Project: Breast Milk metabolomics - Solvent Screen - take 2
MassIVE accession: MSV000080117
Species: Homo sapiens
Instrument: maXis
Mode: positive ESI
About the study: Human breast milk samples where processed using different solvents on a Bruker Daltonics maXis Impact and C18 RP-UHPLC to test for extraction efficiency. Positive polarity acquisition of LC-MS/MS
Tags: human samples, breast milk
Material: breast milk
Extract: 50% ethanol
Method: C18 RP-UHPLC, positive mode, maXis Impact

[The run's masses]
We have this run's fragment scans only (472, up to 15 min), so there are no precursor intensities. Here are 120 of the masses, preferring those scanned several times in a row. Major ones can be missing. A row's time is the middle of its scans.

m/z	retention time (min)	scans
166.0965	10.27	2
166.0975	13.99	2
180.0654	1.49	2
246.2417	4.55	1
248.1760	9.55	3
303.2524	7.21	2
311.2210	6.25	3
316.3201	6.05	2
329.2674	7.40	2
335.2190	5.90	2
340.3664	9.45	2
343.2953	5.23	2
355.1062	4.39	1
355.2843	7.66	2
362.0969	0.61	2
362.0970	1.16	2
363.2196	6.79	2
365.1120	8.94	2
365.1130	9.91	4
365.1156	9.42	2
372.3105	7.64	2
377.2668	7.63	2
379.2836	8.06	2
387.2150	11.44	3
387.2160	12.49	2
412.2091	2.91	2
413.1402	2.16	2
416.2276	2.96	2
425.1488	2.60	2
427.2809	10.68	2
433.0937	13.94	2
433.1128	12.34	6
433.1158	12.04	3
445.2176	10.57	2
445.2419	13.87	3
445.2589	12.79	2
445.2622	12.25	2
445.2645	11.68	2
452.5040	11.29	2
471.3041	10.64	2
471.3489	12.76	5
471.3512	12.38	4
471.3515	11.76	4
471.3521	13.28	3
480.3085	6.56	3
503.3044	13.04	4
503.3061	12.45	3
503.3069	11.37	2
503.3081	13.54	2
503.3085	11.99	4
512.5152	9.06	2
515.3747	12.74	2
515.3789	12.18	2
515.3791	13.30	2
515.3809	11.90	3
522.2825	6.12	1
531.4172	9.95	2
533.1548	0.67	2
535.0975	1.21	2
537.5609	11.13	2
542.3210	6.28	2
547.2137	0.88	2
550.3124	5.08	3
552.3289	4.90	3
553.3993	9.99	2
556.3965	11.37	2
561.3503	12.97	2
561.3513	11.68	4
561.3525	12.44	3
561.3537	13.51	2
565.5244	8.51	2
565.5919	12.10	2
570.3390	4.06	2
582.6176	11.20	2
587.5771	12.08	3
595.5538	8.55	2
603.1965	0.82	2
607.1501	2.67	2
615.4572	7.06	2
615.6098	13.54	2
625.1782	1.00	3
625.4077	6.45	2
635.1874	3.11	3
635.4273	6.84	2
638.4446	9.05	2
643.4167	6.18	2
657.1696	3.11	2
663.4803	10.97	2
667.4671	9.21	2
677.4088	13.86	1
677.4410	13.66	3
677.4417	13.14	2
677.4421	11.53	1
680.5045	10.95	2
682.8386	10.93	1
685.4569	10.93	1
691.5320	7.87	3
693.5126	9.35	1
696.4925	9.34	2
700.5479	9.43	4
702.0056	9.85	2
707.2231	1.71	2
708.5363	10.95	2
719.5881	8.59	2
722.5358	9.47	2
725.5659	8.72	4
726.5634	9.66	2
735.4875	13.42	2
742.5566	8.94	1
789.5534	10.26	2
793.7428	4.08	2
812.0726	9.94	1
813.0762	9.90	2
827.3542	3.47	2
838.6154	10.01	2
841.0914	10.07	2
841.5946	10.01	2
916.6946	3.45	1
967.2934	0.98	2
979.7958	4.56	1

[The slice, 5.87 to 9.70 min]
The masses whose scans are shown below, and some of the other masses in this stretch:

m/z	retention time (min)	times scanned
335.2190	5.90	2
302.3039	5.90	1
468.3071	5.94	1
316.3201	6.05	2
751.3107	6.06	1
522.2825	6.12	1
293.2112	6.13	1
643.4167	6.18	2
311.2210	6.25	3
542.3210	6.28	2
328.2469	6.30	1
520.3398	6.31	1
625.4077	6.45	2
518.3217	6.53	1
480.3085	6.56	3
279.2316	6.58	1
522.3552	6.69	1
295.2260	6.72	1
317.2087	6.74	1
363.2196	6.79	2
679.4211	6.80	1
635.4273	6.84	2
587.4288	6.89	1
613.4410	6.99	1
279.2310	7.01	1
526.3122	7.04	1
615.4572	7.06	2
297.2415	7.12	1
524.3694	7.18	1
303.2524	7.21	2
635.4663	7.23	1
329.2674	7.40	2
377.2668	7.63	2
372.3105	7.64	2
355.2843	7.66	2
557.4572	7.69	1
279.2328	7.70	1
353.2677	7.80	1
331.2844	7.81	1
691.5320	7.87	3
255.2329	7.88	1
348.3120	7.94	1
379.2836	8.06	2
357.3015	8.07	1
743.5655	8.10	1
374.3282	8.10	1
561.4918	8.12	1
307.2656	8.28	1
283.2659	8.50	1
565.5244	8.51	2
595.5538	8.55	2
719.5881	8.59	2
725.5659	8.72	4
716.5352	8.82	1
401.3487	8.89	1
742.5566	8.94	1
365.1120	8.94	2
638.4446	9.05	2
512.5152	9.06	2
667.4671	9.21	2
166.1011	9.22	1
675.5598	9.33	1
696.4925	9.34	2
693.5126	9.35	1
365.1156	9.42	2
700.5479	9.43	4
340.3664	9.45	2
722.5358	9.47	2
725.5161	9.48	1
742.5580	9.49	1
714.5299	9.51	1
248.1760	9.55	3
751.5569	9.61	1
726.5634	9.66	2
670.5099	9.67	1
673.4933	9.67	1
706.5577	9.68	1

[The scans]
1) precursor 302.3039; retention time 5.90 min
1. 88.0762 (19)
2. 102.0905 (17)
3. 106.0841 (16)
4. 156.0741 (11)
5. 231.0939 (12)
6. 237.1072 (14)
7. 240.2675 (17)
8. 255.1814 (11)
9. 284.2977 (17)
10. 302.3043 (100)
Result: Best ion formula, uncertain: C18H40NO2+.

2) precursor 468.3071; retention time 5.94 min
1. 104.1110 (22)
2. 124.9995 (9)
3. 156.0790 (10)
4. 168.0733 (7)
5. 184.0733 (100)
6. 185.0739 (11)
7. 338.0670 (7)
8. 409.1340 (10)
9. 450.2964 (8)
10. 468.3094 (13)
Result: The ion is C22H47NO7P+.
Peak assignments:
  124.9995 = C2H6O4P+
  184.0733 = C5H15NO4P+
  450.2964 = C22H45NO6P+ loss of H2O
  468.3094 = C22H47NO7P+ (precursor)

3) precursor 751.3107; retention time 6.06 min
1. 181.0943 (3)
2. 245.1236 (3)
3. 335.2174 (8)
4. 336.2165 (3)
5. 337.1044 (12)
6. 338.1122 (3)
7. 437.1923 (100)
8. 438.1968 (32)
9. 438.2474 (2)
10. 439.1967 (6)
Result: No confident match or formula.

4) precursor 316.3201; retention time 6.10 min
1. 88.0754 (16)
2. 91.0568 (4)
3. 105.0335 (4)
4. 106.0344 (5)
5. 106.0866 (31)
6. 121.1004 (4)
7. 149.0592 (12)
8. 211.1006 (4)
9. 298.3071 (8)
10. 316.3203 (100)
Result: Best ion formula, uncertain: C19H42NO2+.
Ranked candidates for C19H38O2 [M+NH4]+:
  28% FA 19:0, CCCCCCCCCCCCCCCCCCC(=O)O
  7% Methyl stearate, CCCCCCCCCCCCCCCCCC(=O)OC
  65% other
Peak assignments:
  88.0754 = C4H10NO+
  106.0866 = C4H12NO2+
  121.1004 = C9H13+
  298.3071 = C19H40NO+ loss of H2O
  316.3203 = C19H42NO2+ (precursor)

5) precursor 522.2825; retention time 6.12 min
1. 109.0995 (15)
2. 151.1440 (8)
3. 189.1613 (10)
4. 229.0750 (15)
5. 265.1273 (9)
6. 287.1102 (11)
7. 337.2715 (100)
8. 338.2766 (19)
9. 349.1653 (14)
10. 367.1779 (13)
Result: Best ion formula, uncertain: C24H45NO9P+. Class: Glycerophospholipids.
Peak assignments:
  109.0995 = C8H13+
  337.2715 = C21H37O3+

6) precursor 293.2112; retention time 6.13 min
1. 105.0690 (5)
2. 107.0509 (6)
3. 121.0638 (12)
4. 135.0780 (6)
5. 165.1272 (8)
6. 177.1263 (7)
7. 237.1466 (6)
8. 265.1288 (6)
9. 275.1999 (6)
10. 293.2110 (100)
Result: Best ion formula, uncertain: C18H29O3+.
Peak assignments:
  105.0690 = C8H9+
  121.0638 = C8H9O+
  165.1272 = C11H17O+
  177.1263 = C12H17O+
  237.1466 = C14H21O3+ loss of C4H8
  275.1999 = C18H27O2+ loss of H2O
  293.2110 = C18H29O3+ (precursor)

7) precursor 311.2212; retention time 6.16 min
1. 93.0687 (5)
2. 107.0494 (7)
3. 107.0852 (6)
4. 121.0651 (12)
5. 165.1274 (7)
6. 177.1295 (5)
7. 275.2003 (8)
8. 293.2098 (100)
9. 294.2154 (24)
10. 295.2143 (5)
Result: Ion C18H31O4+, likely [M+H]+ of C18H30O4; structure open.
Peak assignments:
  93.0687 = C7H9+
  107.0494 = C7H7O+
  107.0852 = C8H11+
  121.0651 = C8H9O+
  165.1274 = C11H17O+
  275.2003 = C18H27O2+ loss of 2 H2O
  293.2098 = C18H29O3+ loss of H2O

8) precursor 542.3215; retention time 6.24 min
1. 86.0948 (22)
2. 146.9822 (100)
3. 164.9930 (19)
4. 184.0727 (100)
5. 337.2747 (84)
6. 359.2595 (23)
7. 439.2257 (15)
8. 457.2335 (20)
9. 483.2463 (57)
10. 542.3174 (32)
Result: Best ion formula, uncertain: C26H50NNaO7P+. Class: Glycerophospholipids.
Peak assignments:
  86.0948 = C5H12N+
  146.9822 = C2H5NaO4P+
  359.2595 = C23H35O3+
  457.2335 = C21H39NaO7P+ loss of C5H11N
  483.2463 = C23H41NaO7P+ loss of C3H9N
  542.3174 = C26H50NNaO7P+ (precursor)

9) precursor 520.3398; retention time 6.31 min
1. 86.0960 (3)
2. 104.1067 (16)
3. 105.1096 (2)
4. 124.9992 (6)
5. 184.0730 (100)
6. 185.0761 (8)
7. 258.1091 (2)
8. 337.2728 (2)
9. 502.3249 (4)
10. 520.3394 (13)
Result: Lipid: LPC 18:2 (C26H50NO7P, [M+H]+).
Peak assignments:
  104.1067 = C5H14NO+
  124.9992 = C2H6O4P+
  184.0730 = C5H15NO4P+
  502.3249 = C26H49NO6P+ loss of H2O
  520.3394 = C26H51NO7P+ (precursor)

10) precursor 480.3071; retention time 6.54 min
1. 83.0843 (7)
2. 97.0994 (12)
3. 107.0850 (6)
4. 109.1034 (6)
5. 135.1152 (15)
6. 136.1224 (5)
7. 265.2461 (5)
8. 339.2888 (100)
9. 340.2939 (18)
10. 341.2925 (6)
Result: [M+H]+ of LPE 18:1, C23H46NO7P (rule-based lipid annotation).
Peak assignments:
  83.0843 = C6H11+
  97.0994 = C7H13+
  107.0850 = C8H11+
  135.1152 = C10H15+
  339.2888 = C21H39O3+

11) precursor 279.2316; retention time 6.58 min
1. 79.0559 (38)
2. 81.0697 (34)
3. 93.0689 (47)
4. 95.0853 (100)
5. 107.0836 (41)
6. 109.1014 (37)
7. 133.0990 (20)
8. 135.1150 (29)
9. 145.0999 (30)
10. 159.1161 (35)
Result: The ion is C18H31O2+.
Peak assignments:
  79.0559 = C6H7+
  81.0697 = C6H9+
  93.0689 = C7H9+
  95.0853 = C7H11+
  107.0836 = C8H11+
  109.1014 = C8H13+
  135.1150 = C10H15+
  145.0999 = C11H13+

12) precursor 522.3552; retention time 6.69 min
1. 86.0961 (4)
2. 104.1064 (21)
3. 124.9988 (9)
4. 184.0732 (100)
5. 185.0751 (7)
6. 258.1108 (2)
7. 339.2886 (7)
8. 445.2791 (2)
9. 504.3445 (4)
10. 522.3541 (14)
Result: Level 3: LPC 18:1 | C26H52NO7P | [M+H]+.
Peak assignments:
  86.0961 = C5H12N+
  104.1064 = C5H14NO+
  124.9988 = C2H6O4P+
  184.0732 = C5H15NO4P+
  339.2886 = C21H39O3+
  504.3445 = C26H51NO6P+ loss of H2O
  522.3541 = C26H53NO7P+ (precursor)

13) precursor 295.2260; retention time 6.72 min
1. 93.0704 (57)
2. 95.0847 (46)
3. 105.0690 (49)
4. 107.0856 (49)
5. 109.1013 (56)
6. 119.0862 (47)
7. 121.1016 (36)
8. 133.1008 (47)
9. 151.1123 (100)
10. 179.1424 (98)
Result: The ion is C18H31O3+.
Peak assignments:
  93.0704 = C7H9+
  95.0847 = C7H11+
  105.0690 = C8H9+
  107.0856 = C8H11+
  109.1013 = C8H13+
  119.0862 = C9H11+
  121.1016 = C9H13+
  133.1008 = C10H13+
  151.1123 = C10H15O+
  179.1424 = C12H19O+

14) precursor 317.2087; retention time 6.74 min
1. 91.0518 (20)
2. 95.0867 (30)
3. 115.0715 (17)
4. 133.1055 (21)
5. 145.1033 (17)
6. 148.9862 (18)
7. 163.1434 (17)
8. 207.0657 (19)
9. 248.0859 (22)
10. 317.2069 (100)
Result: The ion is C18H30NaO3+. Another ion of the same compound would help confirm this. Some main peaks are unassigned, so the spectrum may be mixed.

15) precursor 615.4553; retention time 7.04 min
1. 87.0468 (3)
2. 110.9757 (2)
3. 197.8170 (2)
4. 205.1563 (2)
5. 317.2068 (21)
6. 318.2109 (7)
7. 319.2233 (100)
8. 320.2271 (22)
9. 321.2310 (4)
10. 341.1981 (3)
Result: The ion is C36H64NaO6+.
Peak assignments:
  317.2068 = C18H30NaO3+

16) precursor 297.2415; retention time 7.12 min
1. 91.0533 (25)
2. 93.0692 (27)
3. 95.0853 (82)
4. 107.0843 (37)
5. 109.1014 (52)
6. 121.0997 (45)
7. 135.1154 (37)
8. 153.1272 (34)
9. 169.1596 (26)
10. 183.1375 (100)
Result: The ion is C18H33O3+.
Peak assignments:
  91.0533 = C7H7+
  93.0692 = C7H9+
  95.0853 = C7H11+
  107.0843 = C8H11+
  109.1014 = C8H13+
  121.0997 = C9H13+
  135.1154 = C10H15+
  153.1272 = C10H17O+
  169.1596 = C11H21O+
  183.1375 = C11H19O2+

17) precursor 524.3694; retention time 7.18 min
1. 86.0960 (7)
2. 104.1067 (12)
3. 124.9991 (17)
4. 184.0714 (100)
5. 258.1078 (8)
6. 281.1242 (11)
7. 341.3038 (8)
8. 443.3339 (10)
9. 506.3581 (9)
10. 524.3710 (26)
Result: Level 3: LPC 18:0 | C26H54NO7P | [M+H]+. Branching and the place of the chain on the backbone are not determined.
Peak assignments:
  86.0960 = C5H12N+
  104.1067 = C5H14NO+
  124.9991 = C2H6O4P+
  184.0714 = C5H15NO4P+
  258.1078 = C8H21NO6P+
  341.3038 = C21H41O3+
  506.3581 = C26H53NO6P+ loss of H2O
  524.3710 = C26H55NO7P+ (precursor)

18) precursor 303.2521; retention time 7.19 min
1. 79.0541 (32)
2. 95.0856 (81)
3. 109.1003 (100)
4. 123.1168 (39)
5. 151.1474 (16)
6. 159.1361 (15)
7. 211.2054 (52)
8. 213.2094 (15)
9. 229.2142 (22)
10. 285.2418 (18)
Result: Ion C17H35O4+, likely [M+H]+ of C17H34O4; structure open.
Peak assignments:
  79.0541 = C6H7+
  95.0856 = C7H11+
  109.1003 = C8H13+
  123.1168 = C9H15+
  151.1474 = C11H19+
  159.1361 = C9H19O2+
  211.2054 = C14H27O+ loss of C3H8O3
  229.2142 = C14H29O2+ loss of C3H6O2
  285.2418 = C17H33O3+ loss of H2O

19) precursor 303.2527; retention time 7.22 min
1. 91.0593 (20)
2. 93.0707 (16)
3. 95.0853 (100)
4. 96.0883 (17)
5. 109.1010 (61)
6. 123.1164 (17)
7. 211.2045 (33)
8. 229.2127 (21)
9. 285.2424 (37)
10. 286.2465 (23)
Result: Tentatively the lipid MG 14:0 (C17H34O4, [M+H]+).
Peak assignments:
  93.0707 = C7H9+
  95.0853 = C7H11+
  109.1010 = C8H13+
  123.1164 = C9H15+
  211.2045 = C14H27O+ loss of C3H8O3
  285.2424 = C17H33O3+ loss of H2O

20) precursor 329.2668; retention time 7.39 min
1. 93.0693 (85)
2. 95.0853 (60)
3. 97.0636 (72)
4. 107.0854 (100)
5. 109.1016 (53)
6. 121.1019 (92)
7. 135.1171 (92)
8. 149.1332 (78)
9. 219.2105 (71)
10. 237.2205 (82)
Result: Ion C19H37O4+, likely [M+H]+ of C19H36O4; structure open.
Peak assignments:
  93.0693 = C7H9+
  95.0853 = C7H11+
  97.0636 = C6H9O+
  107.0854 = C8H11+
  109.1016 = C8H13+
  121.1019 = C9H13+
  135.1171 = C10H15+
  149.1332 = C11H17+
  219.2105 = C16H27+
  237.2205 = C16H29O+ loss of C3H8O3

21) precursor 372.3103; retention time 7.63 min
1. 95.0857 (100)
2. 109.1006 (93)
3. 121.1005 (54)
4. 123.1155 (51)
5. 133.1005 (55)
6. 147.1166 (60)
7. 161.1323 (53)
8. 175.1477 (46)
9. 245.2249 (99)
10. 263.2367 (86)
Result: Tentative: MG 18:2 (C21H38O4, [M+NH4]+).
Peak assignments:
  95.0857 = C7H11+
  109.1006 = C8H13+
  121.1005 = C9H13+
  123.1155 = C9H15+
  133.1005 = C10H13+
  147.1166 = C11H15+
  161.1323 = C12H17+
  175.1477 = C13H19+
  245.2249 = C18H29+
  263.2367 = C18H31O+

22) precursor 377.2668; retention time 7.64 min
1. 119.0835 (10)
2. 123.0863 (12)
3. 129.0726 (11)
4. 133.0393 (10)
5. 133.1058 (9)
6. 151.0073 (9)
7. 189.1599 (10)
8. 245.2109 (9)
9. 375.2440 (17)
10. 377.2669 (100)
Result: Elutes with scan 21, and together they fit one molecule, C21H38O4, as [M+NH4]+ there and [M+Na]+ here. The ion is then C21H38NaO4+.

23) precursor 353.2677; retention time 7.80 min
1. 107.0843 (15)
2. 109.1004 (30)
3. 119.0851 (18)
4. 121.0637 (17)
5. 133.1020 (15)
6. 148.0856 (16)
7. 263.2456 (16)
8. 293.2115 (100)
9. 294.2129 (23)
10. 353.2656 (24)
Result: Probably MG 16:0, C19H38O4, as [M+Na]+. Another ion of the same compound would help confirm this.
Peak assignments:
  119.0851 = C9H11+
  133.1020 = C10H13+
  293.2115 = C16H30NaO3+ loss of C3H8O
  353.2656 = C19H38NaO4+ (precursor)

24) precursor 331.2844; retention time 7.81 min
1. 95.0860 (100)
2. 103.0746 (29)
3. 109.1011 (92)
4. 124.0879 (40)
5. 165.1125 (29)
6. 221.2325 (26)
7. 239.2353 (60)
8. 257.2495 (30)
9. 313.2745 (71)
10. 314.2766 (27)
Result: Comes out with scan 23, and the two masses fit one molecule, C19H38O4, as [M+Na]+ there and [M+H]+ here. Probably MG 16:0, C19H38O4, as [M+H]+.
Peak assignments:
  95.0860 = C7H11+
  103.0746 = C5H11O2+
  109.1011 = C8H13+
  165.1125 = C7H17O4+
  239.2353 = C16H31O+ loss of C3H8O3
  257.2495 = C16H33O2+ loss of C3H6O2
  313.2745 = C19H37O3+ loss of H2O

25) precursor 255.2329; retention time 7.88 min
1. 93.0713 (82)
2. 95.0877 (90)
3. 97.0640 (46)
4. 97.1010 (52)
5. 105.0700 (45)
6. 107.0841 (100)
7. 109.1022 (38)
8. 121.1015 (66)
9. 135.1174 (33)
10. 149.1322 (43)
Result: By mass alone: 109.1022 C8H13+, 97.1010 C7H13+.

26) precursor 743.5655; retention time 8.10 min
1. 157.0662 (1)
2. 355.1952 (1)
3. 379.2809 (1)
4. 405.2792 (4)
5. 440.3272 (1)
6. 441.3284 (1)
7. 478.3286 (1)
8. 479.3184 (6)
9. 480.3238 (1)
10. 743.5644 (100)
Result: No confident match or formula.

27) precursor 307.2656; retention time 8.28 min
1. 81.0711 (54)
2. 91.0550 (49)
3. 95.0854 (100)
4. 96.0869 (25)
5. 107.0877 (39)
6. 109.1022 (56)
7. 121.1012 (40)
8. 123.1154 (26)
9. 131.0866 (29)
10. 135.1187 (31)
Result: The ion is C20H35O2+.
Peak assignments:
  81.0711 = C6H9+
  91.0550 = C7H7+
  95.0854 = C7H11+
  109.1022 = C8H13+
  121.1012 = C9H13+
  123.1154 = C9H15+
  131.0866 = C10H11+

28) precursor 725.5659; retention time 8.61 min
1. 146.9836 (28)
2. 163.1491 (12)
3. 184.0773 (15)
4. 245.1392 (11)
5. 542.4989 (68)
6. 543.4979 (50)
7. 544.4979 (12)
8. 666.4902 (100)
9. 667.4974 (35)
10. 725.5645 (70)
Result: Losses from the precursor: C3H9N to 666.4902. By mass alone: 163.1491 C12H19+.

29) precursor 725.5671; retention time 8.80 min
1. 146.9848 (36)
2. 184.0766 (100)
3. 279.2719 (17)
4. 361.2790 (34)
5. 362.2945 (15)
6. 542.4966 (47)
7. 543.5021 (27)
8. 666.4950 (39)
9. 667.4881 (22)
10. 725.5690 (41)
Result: Losses from the precursor: C3H9N to 666.4950.

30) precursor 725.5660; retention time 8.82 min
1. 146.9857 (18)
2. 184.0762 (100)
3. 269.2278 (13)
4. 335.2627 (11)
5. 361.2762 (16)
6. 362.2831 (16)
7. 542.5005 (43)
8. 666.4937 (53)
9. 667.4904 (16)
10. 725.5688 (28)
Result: Losses from the precursor: C3H9N to 666.4937.

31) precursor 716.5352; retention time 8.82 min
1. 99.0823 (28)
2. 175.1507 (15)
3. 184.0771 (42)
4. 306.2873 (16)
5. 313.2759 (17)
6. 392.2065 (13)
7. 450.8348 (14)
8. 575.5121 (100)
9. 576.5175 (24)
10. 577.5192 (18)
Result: Losses from the precursor: C2H8NO4P to 575.5121.

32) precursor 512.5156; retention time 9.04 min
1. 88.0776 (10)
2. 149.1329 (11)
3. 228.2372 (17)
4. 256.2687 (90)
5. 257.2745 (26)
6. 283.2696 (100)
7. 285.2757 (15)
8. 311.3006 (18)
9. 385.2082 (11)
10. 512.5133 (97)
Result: By mass alone: 149.1329 C11H17+.

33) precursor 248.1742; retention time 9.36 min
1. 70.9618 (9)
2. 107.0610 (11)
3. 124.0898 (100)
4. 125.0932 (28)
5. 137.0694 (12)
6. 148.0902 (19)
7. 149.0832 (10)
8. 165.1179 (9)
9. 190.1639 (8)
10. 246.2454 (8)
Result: Tentative formulas, best first: C14H22N3O+ 0.13.

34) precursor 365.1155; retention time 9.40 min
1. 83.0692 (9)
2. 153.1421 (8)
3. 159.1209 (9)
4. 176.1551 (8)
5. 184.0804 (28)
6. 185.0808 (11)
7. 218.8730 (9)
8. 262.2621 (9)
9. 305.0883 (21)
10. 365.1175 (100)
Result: Tentative formulas, best first: C13H21N2O10+ 0.17.

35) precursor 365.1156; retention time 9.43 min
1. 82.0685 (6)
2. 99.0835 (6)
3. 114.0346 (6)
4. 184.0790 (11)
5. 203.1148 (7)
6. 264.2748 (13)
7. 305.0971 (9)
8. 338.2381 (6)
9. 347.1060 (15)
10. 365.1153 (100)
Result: Losses from the precursor: H2O to 347.1060.

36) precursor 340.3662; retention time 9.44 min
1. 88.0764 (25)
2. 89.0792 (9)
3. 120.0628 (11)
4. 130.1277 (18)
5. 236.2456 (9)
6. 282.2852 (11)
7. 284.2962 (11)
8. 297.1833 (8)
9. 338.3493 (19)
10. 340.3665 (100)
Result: By mass alone: 88.0764 C4H10NO+.

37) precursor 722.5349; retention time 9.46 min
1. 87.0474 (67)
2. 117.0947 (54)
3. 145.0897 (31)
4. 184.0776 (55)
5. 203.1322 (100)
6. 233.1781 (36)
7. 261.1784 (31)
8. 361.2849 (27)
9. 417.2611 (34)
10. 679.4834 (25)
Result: Best ion formula, uncertain: C38H77NO9P+.
Peak assignments:
  184.0776 = C12H10NO+
  417.2611 = C18H42O8P+
  679.4834 = C36H72O9P+ loss of C2H5N

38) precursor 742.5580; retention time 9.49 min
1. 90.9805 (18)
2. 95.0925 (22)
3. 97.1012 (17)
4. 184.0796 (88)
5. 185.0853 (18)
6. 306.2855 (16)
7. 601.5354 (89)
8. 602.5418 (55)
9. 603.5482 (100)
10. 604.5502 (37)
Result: Losses from the precursor: C2H8NO4P to 601.5354. By mass alone: 97.1012 C7H13+.

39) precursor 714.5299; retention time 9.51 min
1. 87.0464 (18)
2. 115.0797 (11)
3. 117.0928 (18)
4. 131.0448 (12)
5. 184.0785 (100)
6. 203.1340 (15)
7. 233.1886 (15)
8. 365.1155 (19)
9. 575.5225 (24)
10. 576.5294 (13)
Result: Unassigned.

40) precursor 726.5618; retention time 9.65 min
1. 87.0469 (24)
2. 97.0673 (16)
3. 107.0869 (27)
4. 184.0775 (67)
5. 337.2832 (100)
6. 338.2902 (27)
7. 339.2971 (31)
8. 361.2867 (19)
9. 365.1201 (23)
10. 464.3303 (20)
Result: By mass alone: 107.0869 C8H11+.

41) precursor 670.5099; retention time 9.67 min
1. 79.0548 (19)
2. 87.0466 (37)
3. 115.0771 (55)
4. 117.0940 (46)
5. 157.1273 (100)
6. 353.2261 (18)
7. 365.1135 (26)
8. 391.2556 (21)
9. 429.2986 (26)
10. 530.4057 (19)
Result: By mass alone: 115.0771 C6H11O2+, 79.0548 C6H7+.

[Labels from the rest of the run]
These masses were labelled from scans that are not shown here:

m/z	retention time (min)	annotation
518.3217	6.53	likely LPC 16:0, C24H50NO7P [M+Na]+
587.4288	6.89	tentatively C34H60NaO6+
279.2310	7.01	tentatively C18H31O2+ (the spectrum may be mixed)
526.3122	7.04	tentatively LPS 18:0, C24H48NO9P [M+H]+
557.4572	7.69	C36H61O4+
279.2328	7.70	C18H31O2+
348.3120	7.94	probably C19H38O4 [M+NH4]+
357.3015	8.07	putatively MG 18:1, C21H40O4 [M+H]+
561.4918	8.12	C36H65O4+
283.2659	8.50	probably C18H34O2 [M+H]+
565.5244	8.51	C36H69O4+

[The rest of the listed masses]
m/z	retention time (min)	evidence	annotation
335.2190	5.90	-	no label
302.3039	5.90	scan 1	tentatively C18H40NO2+
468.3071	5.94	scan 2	C22H47NO7P+
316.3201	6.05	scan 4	tentatively C19H42NO2+
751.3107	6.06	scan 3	no label
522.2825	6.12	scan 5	tentatively C24H45NO9P+
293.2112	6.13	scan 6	tentatively C18H29O3+
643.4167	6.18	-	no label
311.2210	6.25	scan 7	probably C18H30O4 [M+H]+
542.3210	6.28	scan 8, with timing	probably [M+Na]+ of the molecule that gives 520.3398 (LPC 18:2)
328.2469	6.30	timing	probably [M+NH4]+ of the molecule that gives 311.2210 (C18H30O4)
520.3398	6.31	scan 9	LPC 18:2, C26H50NO7P [M+H]+
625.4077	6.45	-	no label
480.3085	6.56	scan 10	LPE 18:1, C23H46NO7P [M+H]+
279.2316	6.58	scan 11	C18H31O2+
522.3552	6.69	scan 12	LPC 18:1, C26H52NO7P [M+H]+
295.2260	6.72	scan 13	C18H31O3+
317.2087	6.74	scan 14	probably C18H30NaO3+ (the spectrum may be mixed)
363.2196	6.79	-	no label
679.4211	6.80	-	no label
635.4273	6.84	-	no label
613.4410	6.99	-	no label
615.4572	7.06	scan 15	C36H64NaO6+
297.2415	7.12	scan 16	C18H33O3+
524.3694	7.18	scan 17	LPC 18:0, C26H54NO7P [M+H]+
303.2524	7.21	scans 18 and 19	tentatively MG 14:0, C17H34O4 [M+H]+
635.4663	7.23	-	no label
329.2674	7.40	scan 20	probably C19H36O4 [M+H]+
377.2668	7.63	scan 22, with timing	probably [M+Na]+ of the molecule that gives 372.3105 (tentatively MG 18:2 or an isomer)
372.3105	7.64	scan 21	tentatively MG 18:2 or an isomer, C21H38O4 [M+NH4]+
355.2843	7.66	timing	probably [M+H]+ of the molecule that gives 372.3105 (tentatively MG 18:2 or an isomer)
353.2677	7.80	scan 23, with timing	probably [M+Na]+ of the molecule that gives 331.2844 (likely MG 16:0)
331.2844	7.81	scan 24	likely MG 16:0, C19H38O4 [M+H]+
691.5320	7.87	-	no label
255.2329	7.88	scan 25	no label
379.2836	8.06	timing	probably [M+Na]+ of the molecule that gives 357.3015 (putatively MG 18:1)
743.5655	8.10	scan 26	no label
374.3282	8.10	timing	probably [M+NH4]+ of the molecule that gives 357.3015 (putatively MG 18:1)
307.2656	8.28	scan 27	C20H35O2+
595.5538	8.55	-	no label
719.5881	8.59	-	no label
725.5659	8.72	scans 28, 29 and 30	no label
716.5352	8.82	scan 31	no label
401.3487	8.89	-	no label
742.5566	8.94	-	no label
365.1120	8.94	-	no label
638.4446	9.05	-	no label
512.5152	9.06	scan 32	no label
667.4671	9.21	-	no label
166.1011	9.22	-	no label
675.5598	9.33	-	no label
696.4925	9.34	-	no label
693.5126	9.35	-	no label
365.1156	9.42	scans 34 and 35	no label
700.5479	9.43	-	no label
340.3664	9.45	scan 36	no label
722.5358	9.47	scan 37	tentatively C38H77NO9P+
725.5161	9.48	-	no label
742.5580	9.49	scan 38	no label
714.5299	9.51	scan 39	no label
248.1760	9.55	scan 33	no label
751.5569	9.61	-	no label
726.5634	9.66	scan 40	no label
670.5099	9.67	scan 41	no label
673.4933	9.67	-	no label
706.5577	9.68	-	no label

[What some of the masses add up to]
- At 6.25 min, 2 masses probably come from one molecule, C18H30O4: 311.2210 [M+H]+ and 328.2469 [M+NH4]+.
- At 6.31 min, 2 masses probably come from one molecule, LPC 18:2 (C26H50NO7P): 520.3398 [M+H]+ and 542.3210 [M+Na]+.
- At 7.64 min, 3 masses probably come from one molecule, tentatively MG 18:2 or an isomer (C21H38O4): 372.3105 [M+NH4]+, 355.2843 [M+H]+ and 377.2668 [M+Na]+.
- At 7.81 min, 2 masses probably come from one molecule, likely MG 16:0 (C19H38O4): 331.2844 [M+H]+ and 353.2677 [M+Na]+.
- At 8.07 min, 3 masses probably come from one molecule, putatively MG 18:1 (C21H40O4): 357.3015 [M+H]+, 379.2836 [M+Na]+ and 374.3282 [M+NH4]+.